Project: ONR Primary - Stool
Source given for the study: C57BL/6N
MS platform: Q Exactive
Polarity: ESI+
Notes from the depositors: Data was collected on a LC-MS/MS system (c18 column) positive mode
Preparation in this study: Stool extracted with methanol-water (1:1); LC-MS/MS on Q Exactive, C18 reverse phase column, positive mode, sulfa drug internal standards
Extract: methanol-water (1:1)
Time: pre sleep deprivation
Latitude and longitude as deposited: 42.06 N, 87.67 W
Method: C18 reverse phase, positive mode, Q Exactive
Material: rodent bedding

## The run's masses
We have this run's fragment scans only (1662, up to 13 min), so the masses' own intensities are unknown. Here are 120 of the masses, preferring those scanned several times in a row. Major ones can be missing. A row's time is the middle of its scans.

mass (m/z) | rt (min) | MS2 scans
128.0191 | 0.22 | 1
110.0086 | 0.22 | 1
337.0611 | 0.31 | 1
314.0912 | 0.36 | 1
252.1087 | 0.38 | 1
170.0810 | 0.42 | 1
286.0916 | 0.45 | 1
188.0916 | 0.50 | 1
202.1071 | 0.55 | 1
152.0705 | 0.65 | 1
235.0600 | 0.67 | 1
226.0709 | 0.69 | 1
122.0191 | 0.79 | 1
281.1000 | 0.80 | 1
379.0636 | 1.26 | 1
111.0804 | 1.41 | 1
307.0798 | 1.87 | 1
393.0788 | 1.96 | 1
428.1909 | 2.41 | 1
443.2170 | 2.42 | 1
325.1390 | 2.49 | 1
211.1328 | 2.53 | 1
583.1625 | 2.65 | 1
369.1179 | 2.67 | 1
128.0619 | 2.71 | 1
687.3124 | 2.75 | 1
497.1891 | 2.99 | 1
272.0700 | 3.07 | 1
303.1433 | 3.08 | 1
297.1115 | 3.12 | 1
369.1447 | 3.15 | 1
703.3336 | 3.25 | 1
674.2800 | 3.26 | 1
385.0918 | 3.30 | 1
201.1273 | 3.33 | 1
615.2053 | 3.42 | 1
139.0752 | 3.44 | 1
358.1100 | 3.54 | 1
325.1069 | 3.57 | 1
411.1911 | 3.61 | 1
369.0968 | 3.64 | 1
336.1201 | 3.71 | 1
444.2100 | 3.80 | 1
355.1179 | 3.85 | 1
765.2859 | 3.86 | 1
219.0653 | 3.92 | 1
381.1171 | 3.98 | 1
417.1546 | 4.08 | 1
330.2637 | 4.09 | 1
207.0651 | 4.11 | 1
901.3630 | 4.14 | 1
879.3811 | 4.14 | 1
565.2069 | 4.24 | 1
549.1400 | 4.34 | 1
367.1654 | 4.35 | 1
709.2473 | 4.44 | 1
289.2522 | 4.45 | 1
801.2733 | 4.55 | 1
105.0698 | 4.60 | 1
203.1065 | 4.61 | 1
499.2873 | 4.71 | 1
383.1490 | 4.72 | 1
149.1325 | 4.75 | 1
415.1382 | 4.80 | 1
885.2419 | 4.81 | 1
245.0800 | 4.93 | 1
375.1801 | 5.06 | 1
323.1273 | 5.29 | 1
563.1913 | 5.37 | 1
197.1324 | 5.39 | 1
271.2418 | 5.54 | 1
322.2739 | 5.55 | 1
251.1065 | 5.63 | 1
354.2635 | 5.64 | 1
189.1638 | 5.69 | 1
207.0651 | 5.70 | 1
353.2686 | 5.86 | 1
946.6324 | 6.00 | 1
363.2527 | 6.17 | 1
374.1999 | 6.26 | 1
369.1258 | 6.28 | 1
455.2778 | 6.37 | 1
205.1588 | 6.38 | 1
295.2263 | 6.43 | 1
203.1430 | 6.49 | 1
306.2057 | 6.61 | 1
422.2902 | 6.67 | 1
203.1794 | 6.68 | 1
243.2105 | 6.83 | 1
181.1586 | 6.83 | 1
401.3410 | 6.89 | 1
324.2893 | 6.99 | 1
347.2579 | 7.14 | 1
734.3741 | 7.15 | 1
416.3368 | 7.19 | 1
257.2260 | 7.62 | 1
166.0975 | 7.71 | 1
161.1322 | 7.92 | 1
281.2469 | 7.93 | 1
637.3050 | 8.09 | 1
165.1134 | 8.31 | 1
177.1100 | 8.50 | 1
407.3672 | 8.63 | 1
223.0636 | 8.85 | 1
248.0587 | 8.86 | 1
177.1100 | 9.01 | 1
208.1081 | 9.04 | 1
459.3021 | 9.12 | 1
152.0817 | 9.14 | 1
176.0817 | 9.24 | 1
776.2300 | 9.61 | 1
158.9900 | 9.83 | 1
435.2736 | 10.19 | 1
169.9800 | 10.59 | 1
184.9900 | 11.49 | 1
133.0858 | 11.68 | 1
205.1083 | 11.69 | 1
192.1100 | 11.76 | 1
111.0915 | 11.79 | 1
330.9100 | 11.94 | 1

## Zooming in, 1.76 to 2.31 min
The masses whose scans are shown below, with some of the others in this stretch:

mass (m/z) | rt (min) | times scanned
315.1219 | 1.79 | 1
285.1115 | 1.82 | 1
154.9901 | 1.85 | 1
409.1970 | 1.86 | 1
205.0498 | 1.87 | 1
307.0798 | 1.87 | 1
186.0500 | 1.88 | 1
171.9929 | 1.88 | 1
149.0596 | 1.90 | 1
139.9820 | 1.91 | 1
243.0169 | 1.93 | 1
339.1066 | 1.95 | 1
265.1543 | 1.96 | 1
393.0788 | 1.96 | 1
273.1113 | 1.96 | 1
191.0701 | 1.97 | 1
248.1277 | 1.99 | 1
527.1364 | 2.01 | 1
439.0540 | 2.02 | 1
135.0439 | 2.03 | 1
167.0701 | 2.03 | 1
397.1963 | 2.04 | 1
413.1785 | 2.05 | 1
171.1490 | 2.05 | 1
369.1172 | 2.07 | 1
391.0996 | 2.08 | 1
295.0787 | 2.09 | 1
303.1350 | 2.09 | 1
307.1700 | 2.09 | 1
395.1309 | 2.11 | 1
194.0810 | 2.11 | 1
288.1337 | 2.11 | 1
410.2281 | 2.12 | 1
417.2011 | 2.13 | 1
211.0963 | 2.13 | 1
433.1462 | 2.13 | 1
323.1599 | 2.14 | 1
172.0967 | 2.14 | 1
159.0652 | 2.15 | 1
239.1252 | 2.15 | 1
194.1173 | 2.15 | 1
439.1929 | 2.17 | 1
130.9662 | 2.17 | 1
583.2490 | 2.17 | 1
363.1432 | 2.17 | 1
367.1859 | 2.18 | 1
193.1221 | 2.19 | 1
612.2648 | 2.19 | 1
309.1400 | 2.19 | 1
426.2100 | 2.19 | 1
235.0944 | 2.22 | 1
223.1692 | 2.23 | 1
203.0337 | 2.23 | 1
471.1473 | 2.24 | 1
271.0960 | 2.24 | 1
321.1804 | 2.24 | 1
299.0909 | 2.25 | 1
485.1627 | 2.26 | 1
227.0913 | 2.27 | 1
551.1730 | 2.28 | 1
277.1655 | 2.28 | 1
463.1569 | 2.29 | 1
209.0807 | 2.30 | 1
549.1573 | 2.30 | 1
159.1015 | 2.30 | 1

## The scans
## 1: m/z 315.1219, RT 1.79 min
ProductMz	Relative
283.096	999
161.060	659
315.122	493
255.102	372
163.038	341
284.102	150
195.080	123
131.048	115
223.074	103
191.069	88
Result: Losses from the precursor: CH4O to 283.096, C2H4O2 to 255.102. Ranked ion formulas (unconfirmed): C18H19O5+, score 0.81. The first would be C18H18O5 as [M+H]+. Under C18H19O5+: fragment formulas: 283.096 C17H15O4+, 255.102 C16H15O3+, 195.080 C14H11O+, 163.038 C9H7O3+, 161.060 C10H9O2+, 131.048 C9H7O+. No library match.

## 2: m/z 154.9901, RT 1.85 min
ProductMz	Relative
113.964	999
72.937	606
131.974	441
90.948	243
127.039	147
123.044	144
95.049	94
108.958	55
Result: Likely inorganic or metal-containing ion. Confidence 0.80.

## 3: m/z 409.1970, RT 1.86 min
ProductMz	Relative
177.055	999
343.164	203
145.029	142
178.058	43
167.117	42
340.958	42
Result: Tentative composition C20H29N2O7+. Another ion of the same compound would help confirm this. Confidence 0.60.
Assigned peaks:
m/z 145.029 C9H5O2+
m/z 167.117 C9H15N2O+
m/z 177.055 C10H9O3+
m/z 343.164 C19H23N2O4+

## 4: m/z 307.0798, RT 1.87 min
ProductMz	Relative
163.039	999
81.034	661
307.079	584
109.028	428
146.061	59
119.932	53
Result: By mass alone: 109.028 C6H5O2+, 81.034 C5H5O+. Ranked ion formulas (unconfirmed): C9H16N4O6P+, score 0.11. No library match.

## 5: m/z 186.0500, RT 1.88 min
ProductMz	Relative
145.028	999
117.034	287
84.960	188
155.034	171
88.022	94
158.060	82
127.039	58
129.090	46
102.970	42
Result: No formula scored well. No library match.

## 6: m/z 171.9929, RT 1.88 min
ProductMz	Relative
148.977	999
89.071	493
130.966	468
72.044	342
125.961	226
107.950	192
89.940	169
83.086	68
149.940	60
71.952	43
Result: Likely inorganic or metal-containing ion. Confidence 0.80.

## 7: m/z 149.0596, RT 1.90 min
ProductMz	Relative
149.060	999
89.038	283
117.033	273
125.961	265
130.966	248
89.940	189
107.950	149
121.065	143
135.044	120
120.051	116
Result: Ion formula C9H9O2+; adduct and structure open.

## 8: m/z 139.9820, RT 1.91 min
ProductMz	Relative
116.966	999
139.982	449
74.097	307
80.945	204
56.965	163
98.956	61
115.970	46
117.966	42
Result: Likely inorganic or metal-containing ion. Confidence 0.80.

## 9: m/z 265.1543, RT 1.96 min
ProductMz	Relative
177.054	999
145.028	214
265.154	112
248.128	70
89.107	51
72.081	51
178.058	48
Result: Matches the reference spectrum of Feruloylputrescine. Formula C14H20N2O3, ion [M+H]+, structure N(CCCCN)C(=O)C=Cc1ccc(O)c(OC)c1.
Assigned peaks:
m/z 72.081 C4H10N+ (*CCCCN)
m/z 89.107 C4H13N2+ (*NCCCCN)
m/z 145.028 C9H5O2+
m/z 177.054 C10H9O3+ feruloyl acylium
m/z 248.128 C14H18NO3+ (loss of NH3)
m/z 265.154 C14H21N2O3+ (precursor)

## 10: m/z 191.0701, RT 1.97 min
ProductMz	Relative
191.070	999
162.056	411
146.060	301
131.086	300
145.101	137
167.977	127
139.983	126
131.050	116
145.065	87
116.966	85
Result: Tentative composition C11H11O3+.

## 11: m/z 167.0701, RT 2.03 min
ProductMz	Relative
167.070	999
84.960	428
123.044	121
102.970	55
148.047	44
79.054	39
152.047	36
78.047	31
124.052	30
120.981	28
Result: Ion formula C9H11O3+; adduct and structure open.

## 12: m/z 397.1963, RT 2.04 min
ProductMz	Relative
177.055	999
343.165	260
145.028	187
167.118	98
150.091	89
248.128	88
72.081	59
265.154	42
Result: C19H29N2O7+; most likely C19H28N2O7 as [M+H]+. No structure assigned. Confidence 0.80.
Assigned peaks:
m/z 72.081 C4H10N+
m/z 145.028 C9H5O2+
m/z 150.091 C9H12NO+
m/z 167.118 C9H15N2O+
m/z 177.055 C10H9O3+
m/z 248.128 C14H18NO3+ (loss of C5H11NO4)
m/z 265.154 C14H21N2O3+ (loss of C5H8O4)
m/z 343.165 C19H23N2O4+ (loss of 3 H2O)

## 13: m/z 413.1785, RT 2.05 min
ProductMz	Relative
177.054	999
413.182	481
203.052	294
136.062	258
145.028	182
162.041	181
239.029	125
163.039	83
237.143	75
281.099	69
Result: Tentative composition C18H30NaO9+. This scan alone may not settle the call. Confidence 0.78.
Assigned peaks:
m/z 145.028 C9H5O2+
m/z 163.039 C9H7O3+
m/z 177.054 C10H9O3+
m/z 203.052 C6H12NaO6+
m/z 281.099 C12H18NaO6+ (loss of C6H12O3)
m/z 413.182 C18H30NaO9+ (precursor)

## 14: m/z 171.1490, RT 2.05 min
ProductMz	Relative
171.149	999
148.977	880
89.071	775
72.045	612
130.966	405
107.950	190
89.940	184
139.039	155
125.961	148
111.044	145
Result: Tentative composition C9H19N2O+.

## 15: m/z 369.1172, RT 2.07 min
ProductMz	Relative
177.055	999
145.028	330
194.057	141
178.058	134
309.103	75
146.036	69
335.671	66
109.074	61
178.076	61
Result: [M+H]+ of C17H20O9; probably 4-Feruloylquinic acid, COc1cc(C=CC(=O)OC2C(O)CC(O)(C(=O)O)CC2O)ccc1O or a near isomer. Confidence 0.73.
Assigned peaks:
m/z 145.028 C9H5O2+
m/z 177.055 C10H9O3+ (loss of C7H12O6)
m/z 194.057 C10H10O4+•

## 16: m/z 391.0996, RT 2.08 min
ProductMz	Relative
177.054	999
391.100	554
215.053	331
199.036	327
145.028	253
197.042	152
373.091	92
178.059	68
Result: Appears at about the same time as scan 15, and together they fit one molecule, C17H20O9, as [M+H]+ there and [M+Na]+ here. Without that clue: Likely 3-O-Feruloylquinic acid, COc1cc(C=CC(=O)OC2CC(O)(C(=O)O)CC(O)C2O)ccc1O (C17H20O9, [M+Na]+). Confidence 0.71.
Candidates for C17H20O9 [M+Na]+, with the chance of each:
3-O-Feruloylquinic acid, COc1cc(C=CC(=O)OC2CC(O)(C(=O)O)CC(O)C2O)ccc1O (0.71)
4-Feruloylquinic acid, COc1cc(C=CC(=O)OC2C(O)CC(O)(C(=O)O)CC2O)ccc1O (0.09)
not listed (0.20)
Assigned peaks:
m/z 145.028 C9H5O2+
m/z 177.054 C10H9O3+ feruloyl acylium
m/z 197.042 C7H10NaO5+ (loss of C10H10O4)
m/z 199.036 C10H8NaO3+ (loss of C7H12O6)
m/z 215.053 C7H12NaO6+ (loss of C10H8O3)
m/z 373.091 C17H18NaO8+ (loss of H2O)
m/z 391.100 C17H20NaO9+ (precursor)

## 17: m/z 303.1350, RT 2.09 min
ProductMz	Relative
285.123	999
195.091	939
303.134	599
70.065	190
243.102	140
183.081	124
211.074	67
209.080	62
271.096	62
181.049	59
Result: [M+H]+ of C16H18N2O4; best candidate, uncertain: Aspergillspin B, OCC(O)C(O)CC(O)c1nccc2c1[nH]c1ccccc12. Confidence 0.51.
Candidates for C16H18N2O4 [M+H]+, with the chance of each:
Aspergillspin B, OCC(O)C(O)CC(O)c1nccc2c1[nH]c1ccccc12 (0.51)
not listed (0.49)
Assigned peaks:
m/z 70.065 C4H8N+
m/z 181.049 C9H9O4+ (loss of C7H10N2)
m/z 183.081 C13H11O+ (loss of C3H8N2O3)
m/z 195.091 C13H11N2+ (loss of C3H8O4)
m/z 209.080 C11H13O4+ (loss of C5H6N2)
m/z 243.102 C15H15O3+ (loss of CH4N2O)
m/z 285.123 C16H17N2O3+ (loss of H2O)
m/z 303.134 C16H19N2O4+ (precursor)

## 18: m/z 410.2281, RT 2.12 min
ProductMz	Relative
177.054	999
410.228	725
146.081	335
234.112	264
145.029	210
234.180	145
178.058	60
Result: C20H32N3O6+; most likely C20H31N3O6 as [M+H]+. No structure assigned. Confidence 0.89.
Candidates for C20H31N3O6 [M+H]+, with the chance of each:
COc1cc(C=CC(=O)NCCCCNCCCNC(=O)C(O)CO)ccc1O (in silico) (0.13)
COc1cc(C=CC(=O)NCCCCNCC(O)CNC(=O)C(C)O)ccc1O (in silico) (0.04)
not listed (0.83)
Assigned peaks:
m/z 145.029 C9H5O2+
m/z 146.081 C6H12NO3+
m/z 177.054 C10H9O3+
m/z 234.112 C13H16NO3+ (loss of C7H16N2O3)
m/z 234.180 C10H24N3O3+ (loss of C10H8O3)
m/z 410.228 C20H32N3O6+ (precursor)

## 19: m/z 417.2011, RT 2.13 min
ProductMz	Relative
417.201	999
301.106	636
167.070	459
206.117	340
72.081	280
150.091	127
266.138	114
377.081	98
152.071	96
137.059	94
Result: Ranked ion formulas (unconfirmed): C22H29N2O6+, score 0.72. The first would be C22H28N2O6 as [M+H]+. Under C22H29N2O6+: fragments: 301.106 C17H17O5+, 266.138 C14H20NO4+, 206.117 C12H16NO2+, 167.070 C9H11O3+, 152.071 C8H10NO2+, 150.091 C9H12NO+, 137.059 C8H9O2+, 72.081 C4H10N+. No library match.

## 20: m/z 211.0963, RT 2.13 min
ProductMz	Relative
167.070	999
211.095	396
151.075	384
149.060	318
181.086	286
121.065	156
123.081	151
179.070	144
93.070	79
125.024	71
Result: Ion formula C11H15O4+; adduct and structure open. This scan alone may not settle the call. Confidence 0.98.
Assigned peaks:
m/z 93.070 C7H9+ (loss of C4H6O4)
m/z 121.065 C8H9O+ (loss of C3H6O3)
m/z 123.081 C8H11O+ (loss of C3H4O3)
m/z 125.024 C6H5O3+ (loss of C5H10O)
m/z 149.060 C9H9O2+ (loss of C2H6O2)
m/z 151.075 C9H11O2+ (loss of C2H4O2)
m/z 167.070 C9H11O3+ (loss of C2H4O)
m/z 179.070 C10H11O3+ (loss of CH4O)
m/z 181.086 C10H13O3+ (loss of CH2O)
m/z 211.095 C11H15O4+ (precursor)

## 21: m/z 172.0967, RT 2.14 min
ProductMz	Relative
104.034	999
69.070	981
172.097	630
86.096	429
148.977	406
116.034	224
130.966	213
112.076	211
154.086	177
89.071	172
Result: C8H14NO3+; most likely C8H13NO3 as [M+H]+. No structure assigned. Confidence 0.72.
Assigned peaks:
m/z 69.070 C5H9+ (loss of C3H5NO3)
m/z 86.096 C5H12N+ (loss of C3H2O3)
m/z 104.034 C3H6NO3+ (loss of C5H8)
m/z 112.076 C6H10NO+ (loss of C2H4O2)
m/z 116.034 C4H6NO3+ (loss of C4H8)
m/z 154.086 C8H12NO2+ (loss of H2O)
m/z 172.097 C8H14NO3+ (precursor)

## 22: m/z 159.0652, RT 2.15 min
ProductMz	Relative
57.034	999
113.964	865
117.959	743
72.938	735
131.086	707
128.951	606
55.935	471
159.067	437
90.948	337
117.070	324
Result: Tentative composition C7H11O4+. This scan alone may not settle the call.

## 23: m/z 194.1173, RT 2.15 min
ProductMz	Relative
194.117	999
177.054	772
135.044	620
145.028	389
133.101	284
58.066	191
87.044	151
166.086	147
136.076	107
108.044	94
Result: Tentative composition C11H16NO2+. Confidence 0.79.
Candidates for C11H16NO2 [M]+, with the chance of each:
(4-carboxyphenyl)methyl-trimethylazanium, C[N+](C)(C)Cc1ccc(C(=O)O)cc1 (0.16)
not listed (0.84)
Assigned peaks:
m/z 58.066 C3H8N+ (loss of C8H8O2)
m/z 87.044 C4H7O2+ (loss of C7H9N)
m/z 108.044 C6H6NO+ (loss of C5H10O)
m/z 133.101 C10H13+ (loss of CH3NO2)
m/z 135.044 C8H7O2+ (loss of C3H9N)
m/z 136.076 C8H10NO+ (loss of C3H6O)
m/z 166.086 C9H12NO2+ (loss of C2H4)
m/z 194.117 C11H16NO2+ (precursor)

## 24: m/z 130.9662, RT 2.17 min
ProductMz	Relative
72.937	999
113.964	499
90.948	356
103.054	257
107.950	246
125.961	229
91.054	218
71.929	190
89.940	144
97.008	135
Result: Likely inorganic or metal-containing ion. Confidence 0.80.

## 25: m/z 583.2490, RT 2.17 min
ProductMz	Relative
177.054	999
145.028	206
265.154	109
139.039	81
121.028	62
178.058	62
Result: By mass alone: 139.039 C7H7O3+. Ranked ion formulas (unconfirmed): C27H39N2O12+, score 0.41. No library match.

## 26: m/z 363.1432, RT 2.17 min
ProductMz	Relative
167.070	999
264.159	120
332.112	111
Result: Tentative composition C19H23O7+. Confidence 0.71.
Assigned peaks:
m/z 167.070 C9H11O3+ (loss of C10H12O4)

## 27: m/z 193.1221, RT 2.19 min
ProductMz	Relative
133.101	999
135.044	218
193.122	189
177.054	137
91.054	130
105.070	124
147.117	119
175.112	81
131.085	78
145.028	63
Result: Ion formula C12H17O2+; adduct and structure open. Confidence 1.00.
Candidates for C12H16O2 [M+H]+, with the chance of each:
CC(=O)OC1CC2CC1C1CC=CC21 (0.22)
C=C(C)C1C=CC2(C)OC(=O)CC2C1 (0.06)
not listed (0.72)
Assigned peaks:
m/z 91.054 C7H7+ (loss of C5H10O2)
m/z 105.070 C8H9+ (loss of C4H8O2)
m/z 131.085 C10H11+ (loss of C2H6O2)
m/z 133.101 C10H13+ (loss of C2H4O2)
m/z 135.044 C8H7O2+ (loss of C4H10)
m/z 147.117 C11H15+ (loss of CH2O2)
m/z 175.112 C12H15O+ (loss of H2O)
m/z 193.122 C12H17O2+ (precursor)

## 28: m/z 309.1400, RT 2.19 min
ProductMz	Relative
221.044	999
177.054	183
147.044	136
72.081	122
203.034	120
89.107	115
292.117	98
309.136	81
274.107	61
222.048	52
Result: By mass alone: 89.107 C4H13N2+, 72.081 C4H10N+. No formula scored well. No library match.

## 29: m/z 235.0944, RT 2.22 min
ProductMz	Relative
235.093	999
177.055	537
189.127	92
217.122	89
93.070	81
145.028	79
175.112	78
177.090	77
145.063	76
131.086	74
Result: By mass alone: 93.070 C7H9+. No formula scored well. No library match.

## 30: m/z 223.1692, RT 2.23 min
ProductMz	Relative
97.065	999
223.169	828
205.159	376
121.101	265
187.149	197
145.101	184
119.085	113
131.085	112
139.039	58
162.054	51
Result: Ion formula C14H23O2+; adduct and structure open. Confidence 0.97.
Assigned peaks:
m/z 97.065 C6H9O+ (loss of C8H14O)
m/z 119.085 C9H11+ (loss of C5H12O2)
m/z 121.101 C9H13+ (loss of C5H10O2)
m/z 145.101 C11H13+
m/z 187.149 C14H19+ (loss of 2 H2O)
m/z 205.159 C14H21O+ (loss of H2O)
m/z 223.169 C14H23O2+ (precursor)

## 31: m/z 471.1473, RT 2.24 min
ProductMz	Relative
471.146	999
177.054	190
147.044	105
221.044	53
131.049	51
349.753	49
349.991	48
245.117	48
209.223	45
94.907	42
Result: Ranked ion formulas (unconfirmed): C19H28NaO12+, score 0.64; C25H29O5P2+, score 0.20. The first would be C19H28O12 as [M+Na]+. Under C19H28NaO12+: peaks explained: 245.117 C15H17O3+, 221.044 C11H9O5+, 177.054 C10H9O3+, 147.044 C9H7O2+, 131.049 C9H7O+. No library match.

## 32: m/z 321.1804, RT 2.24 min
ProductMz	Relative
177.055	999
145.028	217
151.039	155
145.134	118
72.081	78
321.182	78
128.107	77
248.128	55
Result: C17H25N2O4+; most likely C17H24N2O4 as [M+H]+. No structure assigned. Confidence 0.99.
Candidates for C17H24N2O4 [M+H]+, with the chance of each:
CCC(=O)NCCCCNC(=O)C=Cc1ccc(O)c(OC)c1 (in silico) (0.16)
COc1cc(C=CC(=O)NCCCCCNC(C)=O)ccc1O (in silico) (0.05)
not listed (0.79)
Assigned peaks:
m/z 72.081 C4H10N+
m/z 128.107 C7H14NO+ (loss of C10H11NO3)
m/z 145.028 C9H5O2+ (loss of C8H20N2O2)
m/z 145.134 C7H17N2O+ (loss of C10H8O3)
m/z 151.039 C8H7O3+ (loss of C9H18N2O)
m/z 177.055 C10H9O3+ (loss of C7H16N2O)
m/z 248.128 C14H18NO3+ (loss of C3H7NO)
m/z 321.182 C17H25N2O4+ (precursor)

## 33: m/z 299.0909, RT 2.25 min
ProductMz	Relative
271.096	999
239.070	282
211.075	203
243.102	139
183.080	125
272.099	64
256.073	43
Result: Ion formula C17H15O5+; adduct and structure open. Confidence 1.00.
Assigned peaks:
m/z 183.080 C13H11O+ (loss of C4H4O4)
m/z 211.075 C14H11O2+ (loss of C3H4O3)
m/z 239.070 C15H11O3+ (loss of C2H4O2)
m/z 243.102 C15H15O3+ (loss of C2O2)
m/z 271.096 C16H15O4+ (loss of CO)

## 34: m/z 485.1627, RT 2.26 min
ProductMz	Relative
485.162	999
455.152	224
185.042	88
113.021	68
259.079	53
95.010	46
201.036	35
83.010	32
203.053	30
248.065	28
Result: Tentative composition C20H30NaO12+. Confidence 0.84.
Assigned peaks:
m/z 83.010 C2H4NaO2+
m/z 95.010 C3H4NaO2+
m/z 113.021 C3H6NaO3+
m/z 185.042 C6H10NaO5+
m/z 201.036 C6H10NaO6+
m/z 203.053 C6H12NaO6+
m/z 248.065 C11H13NaO5+•
m/z 259.079 C9H16NaO7+
m/z 455.152 C19H28NaO11+ (loss of CH2O)
m/z 485.162 C20H30NaO12+ (precursor)

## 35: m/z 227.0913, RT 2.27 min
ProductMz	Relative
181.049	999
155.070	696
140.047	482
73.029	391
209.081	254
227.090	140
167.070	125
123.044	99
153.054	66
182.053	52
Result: Likely COc1cc(C(=O)CCO)cc(OC)c1O (C11H14O5, [M+H]+). Confidence 0.73.
Candidates for C11H14O5 [M+H]+, with the chance of each:
COc1cc(C(=O)CCO)cc(OC)c1O (0.73)
not listed (0.27)
Assigned peaks:
m/z 73.029 C3H5O2+ (loss of C8H10O3)
m/z 123.044 C7H7O2+ (loss of C4H8O3)
m/z 140.047 C7H8O3+•
m/z 153.054 C8H9O3+ (*c1cc(OC)c(O)c(OC)c1)
m/z 155.070 C8H11O3+ (*c1cc(OC)c(O)c(OC)c1)
m/z 167.070 C9H11O3+ (loss of C2H4O2)
m/z 181.049 C9H9O4+ (loss of C2H6O)
m/z 209.081 C11H13O4+ (loss of H2O)
m/z 227.090 C11H15O5+ (precursor)

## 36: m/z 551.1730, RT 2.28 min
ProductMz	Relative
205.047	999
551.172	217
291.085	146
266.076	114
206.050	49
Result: Tentative composition C24H32NaO13+. Confidence 0.74.
Candidates for C24H32O13 [M+Na]+, with the chance of each:
COc1ccc(C(=O)OC2(C)CC(O)C3COC=C(OC4OC(CO)C(O)C(O)C4O)C32O)cc1OC (0.10)
COc1ccc(C(=O)OC2(C)CC(O)C3(O)C=COC(OC4OC(CO)C(O)C(O)C4O)C23)cc1OC (0.06)
not listed (0.84)
Assigned peaks:
m/z 205.047 C9H10NaO4+
m/z 266.076 C11H15NaO6+•
m/z 291.085 C13H16NaO6+
m/z 551.172 C24H32NaO13+ (precursor)

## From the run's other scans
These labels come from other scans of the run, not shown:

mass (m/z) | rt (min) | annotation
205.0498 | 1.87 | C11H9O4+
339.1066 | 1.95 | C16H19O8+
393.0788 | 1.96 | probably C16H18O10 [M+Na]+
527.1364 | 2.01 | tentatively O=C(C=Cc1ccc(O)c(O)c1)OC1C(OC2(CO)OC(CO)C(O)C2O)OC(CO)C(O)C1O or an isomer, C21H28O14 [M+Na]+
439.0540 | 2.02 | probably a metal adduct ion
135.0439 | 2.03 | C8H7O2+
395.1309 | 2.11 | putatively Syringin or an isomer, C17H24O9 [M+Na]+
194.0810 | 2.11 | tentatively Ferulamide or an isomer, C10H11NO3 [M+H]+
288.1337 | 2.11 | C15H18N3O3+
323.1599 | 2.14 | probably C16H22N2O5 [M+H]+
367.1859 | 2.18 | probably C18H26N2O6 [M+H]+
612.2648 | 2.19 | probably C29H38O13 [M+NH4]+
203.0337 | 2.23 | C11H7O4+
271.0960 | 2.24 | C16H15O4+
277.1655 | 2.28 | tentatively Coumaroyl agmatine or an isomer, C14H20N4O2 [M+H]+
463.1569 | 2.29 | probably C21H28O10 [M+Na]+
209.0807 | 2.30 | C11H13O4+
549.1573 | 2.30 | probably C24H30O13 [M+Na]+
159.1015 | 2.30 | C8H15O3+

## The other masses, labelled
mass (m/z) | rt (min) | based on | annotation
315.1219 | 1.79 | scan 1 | unknown
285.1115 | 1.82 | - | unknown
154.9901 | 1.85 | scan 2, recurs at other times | probably an inorganic or metal-containing ion (perhaps background, or a peak's tail)
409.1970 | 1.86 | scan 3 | tentatively C20H29N2O7+
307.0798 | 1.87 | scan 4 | unknown
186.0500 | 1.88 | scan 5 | unknown
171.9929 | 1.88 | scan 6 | probably an inorganic or metal-containing ion
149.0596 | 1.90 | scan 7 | probably C9H9O2+
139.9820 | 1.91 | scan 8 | probably an inorganic or metal-containing ion
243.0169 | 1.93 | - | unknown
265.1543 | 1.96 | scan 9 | putatively Feruloylputrescine, C14H20N2O3 [M+H]+
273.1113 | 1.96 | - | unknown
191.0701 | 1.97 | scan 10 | tentatively C11H11O3+
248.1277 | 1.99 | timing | probably [M+H-NH3]+ of the molecule that gives 265.1543 (putatively Feruloylputrescine)
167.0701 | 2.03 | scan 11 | probably C9H11O3+
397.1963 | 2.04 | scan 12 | probably C19H28N2O7 [M+H]+
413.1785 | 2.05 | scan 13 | tentatively C18H30NaO9+
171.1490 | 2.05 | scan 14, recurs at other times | tentatively C9H19N2O+ (perhaps background, or a peak's tail)
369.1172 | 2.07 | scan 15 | likely 4-Feruloylquinic acid or an isomer, C17H20O9 [M+H]+
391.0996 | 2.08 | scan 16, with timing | likely 3-O-Feruloylquinic acid, C17H20O9 [M+Na]+, though it may just be [M+Na]+ of the molecule that gives 369.1172 (likely 4-Feruloylquinic acid or an isomer)
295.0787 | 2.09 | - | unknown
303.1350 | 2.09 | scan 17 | tentatively Aspergillspin B, C16H18N2O4 [M+H]+
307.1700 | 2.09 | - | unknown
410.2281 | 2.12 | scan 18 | probably C20H31N3O6 [M+H]+
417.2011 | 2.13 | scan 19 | unknown
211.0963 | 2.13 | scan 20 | probably C11H15O4+
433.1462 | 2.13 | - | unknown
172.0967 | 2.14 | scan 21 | probably C8H13NO3 [M+H]+
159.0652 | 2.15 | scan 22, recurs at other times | tentatively C7H11O4+ (perhaps background, or a peak's tail)
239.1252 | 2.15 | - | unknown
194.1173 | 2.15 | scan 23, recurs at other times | tentatively C11H16NO2+ (perhaps background, or a peak's tail)
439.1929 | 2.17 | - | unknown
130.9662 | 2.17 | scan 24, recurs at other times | probably an inorganic or metal-containing ion (perhaps background, or a peak's tail)
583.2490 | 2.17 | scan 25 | unknown
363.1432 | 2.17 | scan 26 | tentatively C19H23O7+
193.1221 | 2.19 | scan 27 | C12H17O2+
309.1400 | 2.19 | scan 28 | unknown
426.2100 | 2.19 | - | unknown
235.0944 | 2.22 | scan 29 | unknown
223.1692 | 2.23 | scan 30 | C14H23O2+
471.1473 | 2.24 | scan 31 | unknown
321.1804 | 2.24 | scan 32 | probably C17H24N2O4 [M+H]+
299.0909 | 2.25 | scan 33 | C17H15O5+
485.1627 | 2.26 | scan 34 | tentatively C20H30NaO12+
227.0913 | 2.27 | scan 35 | likely COc1cc(C(=O)CCO)cc(OC)c1O, C11H14O5 [M+H]+
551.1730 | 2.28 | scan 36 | tentatively C24H32NaO13+

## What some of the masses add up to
- At 1.96 min, 2 masses probably come from one molecule, putatively Feruloylputrescine (C14H20N2O3): 265.1543 [M+H]+ and 248.1277 [M+H-NH3]+.